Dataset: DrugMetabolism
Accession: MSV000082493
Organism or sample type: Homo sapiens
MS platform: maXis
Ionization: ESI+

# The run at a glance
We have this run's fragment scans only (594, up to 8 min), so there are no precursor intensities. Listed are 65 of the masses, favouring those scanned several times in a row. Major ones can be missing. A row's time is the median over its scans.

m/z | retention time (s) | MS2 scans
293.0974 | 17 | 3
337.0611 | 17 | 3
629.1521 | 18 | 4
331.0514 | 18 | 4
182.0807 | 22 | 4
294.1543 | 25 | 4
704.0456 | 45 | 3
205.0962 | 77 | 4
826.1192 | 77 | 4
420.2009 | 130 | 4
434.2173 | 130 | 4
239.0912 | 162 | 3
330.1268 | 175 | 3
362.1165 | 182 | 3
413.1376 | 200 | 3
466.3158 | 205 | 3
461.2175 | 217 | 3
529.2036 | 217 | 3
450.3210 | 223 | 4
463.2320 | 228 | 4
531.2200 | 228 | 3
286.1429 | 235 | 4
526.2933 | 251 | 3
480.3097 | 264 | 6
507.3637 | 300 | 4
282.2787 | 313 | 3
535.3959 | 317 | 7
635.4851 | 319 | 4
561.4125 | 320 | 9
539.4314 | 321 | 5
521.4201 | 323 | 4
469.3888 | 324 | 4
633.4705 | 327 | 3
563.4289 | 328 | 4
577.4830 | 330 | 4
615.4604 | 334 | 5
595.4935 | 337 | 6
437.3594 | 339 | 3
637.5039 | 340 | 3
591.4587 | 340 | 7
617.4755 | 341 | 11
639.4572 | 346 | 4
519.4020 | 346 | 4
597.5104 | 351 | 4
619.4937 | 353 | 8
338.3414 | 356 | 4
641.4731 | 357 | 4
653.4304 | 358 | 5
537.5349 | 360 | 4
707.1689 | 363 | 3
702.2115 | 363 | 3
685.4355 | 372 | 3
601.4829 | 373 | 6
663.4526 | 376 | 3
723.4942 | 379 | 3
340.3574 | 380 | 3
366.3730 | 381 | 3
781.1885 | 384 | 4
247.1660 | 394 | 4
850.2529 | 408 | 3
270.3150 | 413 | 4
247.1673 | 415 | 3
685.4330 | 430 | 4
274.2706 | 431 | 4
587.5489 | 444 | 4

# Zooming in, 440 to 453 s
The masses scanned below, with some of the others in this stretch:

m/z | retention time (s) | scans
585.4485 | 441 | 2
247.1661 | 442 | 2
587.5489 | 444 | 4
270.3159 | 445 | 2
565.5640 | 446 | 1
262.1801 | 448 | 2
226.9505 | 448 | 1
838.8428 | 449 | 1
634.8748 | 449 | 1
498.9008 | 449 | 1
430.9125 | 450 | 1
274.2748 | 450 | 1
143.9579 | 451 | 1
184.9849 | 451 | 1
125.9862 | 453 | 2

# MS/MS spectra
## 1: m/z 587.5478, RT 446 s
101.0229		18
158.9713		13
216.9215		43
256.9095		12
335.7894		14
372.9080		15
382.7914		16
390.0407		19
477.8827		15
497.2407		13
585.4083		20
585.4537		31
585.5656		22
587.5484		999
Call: Ion formula C36H72N2NaO2+; adduct and structure open. Another ion of the same compound would help confirm this.

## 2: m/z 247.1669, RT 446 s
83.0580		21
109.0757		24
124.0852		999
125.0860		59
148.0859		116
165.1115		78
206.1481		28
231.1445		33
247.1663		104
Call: Ion formula probably C12H19N6+.
Fragment ions:
124.0852 C6H10N3+ (loss of C6H9N3)
148.0859 C8H10N3+ (loss of C4H9N3)
165.1115 C8H13N4+ (loss of C4H6N2)
247.1663 C12H19N6+ (precursor)

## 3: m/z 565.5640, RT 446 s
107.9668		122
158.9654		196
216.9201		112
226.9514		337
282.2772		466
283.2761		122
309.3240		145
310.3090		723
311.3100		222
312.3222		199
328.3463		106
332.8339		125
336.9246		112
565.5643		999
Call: Ion formula C36H73N2O2+; adduct and structure open. A better scan would help confirm this.

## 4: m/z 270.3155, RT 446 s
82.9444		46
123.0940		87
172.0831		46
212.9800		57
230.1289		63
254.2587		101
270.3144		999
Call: Ion formula C18H40N+; adduct and structure open. A better scan would help confirm this.

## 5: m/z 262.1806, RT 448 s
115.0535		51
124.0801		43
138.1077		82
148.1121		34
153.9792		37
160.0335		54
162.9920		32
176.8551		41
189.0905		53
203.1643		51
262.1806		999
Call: Ion formula probably C16H24NO2+. A better scan would help confirm this.

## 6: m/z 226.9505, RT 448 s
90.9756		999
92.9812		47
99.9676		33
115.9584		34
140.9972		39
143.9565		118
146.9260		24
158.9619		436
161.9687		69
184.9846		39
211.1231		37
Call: Likely salt cluster ion. A better scan would help confirm this.

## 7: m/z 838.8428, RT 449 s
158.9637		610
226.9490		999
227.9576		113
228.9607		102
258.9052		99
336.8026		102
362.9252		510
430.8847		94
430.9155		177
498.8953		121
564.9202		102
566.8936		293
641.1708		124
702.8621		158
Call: Likely salt cluster ion. A better scan would help confirm this.

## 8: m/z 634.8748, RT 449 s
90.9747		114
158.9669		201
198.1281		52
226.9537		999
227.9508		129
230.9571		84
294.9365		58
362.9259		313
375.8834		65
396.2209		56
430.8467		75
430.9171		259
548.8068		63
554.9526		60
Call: Likely salt cluster ion.

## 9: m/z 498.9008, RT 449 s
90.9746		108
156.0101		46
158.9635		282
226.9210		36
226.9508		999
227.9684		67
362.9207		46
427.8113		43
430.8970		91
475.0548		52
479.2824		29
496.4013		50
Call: Likely salt cluster ion.

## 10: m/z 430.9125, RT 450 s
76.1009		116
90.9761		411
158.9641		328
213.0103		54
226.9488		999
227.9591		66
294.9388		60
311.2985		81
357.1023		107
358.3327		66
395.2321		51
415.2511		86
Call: Likely salt cluster ion.

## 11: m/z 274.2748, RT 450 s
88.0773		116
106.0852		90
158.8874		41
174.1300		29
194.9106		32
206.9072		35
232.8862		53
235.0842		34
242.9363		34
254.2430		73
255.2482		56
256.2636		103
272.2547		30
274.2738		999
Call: Ion formula probably C16H36NO2+.

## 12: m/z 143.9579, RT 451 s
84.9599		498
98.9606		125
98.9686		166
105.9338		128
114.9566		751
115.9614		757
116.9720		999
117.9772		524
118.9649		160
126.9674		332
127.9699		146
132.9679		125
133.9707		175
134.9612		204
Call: Likely inorganic or metal-containing ion.

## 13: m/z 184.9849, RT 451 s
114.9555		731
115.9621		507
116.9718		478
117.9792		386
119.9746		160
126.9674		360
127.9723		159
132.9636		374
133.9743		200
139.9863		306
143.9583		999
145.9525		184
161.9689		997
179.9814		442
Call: Likely inorganic or metal-containing ion.

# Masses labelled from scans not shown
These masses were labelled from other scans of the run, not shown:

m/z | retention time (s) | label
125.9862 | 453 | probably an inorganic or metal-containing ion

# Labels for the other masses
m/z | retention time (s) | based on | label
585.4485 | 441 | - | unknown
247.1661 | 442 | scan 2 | tentatively C12H19N6+
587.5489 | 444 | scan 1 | probably C36H72N2NaO2+
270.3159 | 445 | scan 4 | probably C18H40N+
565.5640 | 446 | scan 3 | probably C36H73N2O2+
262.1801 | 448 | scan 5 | tentatively C16H24NO2+
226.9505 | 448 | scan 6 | probably a salt cluster ion
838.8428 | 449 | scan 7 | probably a salt cluster ion
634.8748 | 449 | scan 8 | probably a salt cluster ion
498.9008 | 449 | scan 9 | probably a salt cluster ion
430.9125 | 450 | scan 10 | probably a salt cluster ion
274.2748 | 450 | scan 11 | tentatively C16H36NO2+
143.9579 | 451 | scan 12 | probably an inorganic or metal-containing ion
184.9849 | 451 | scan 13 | probably an inorganic or metal-containing ion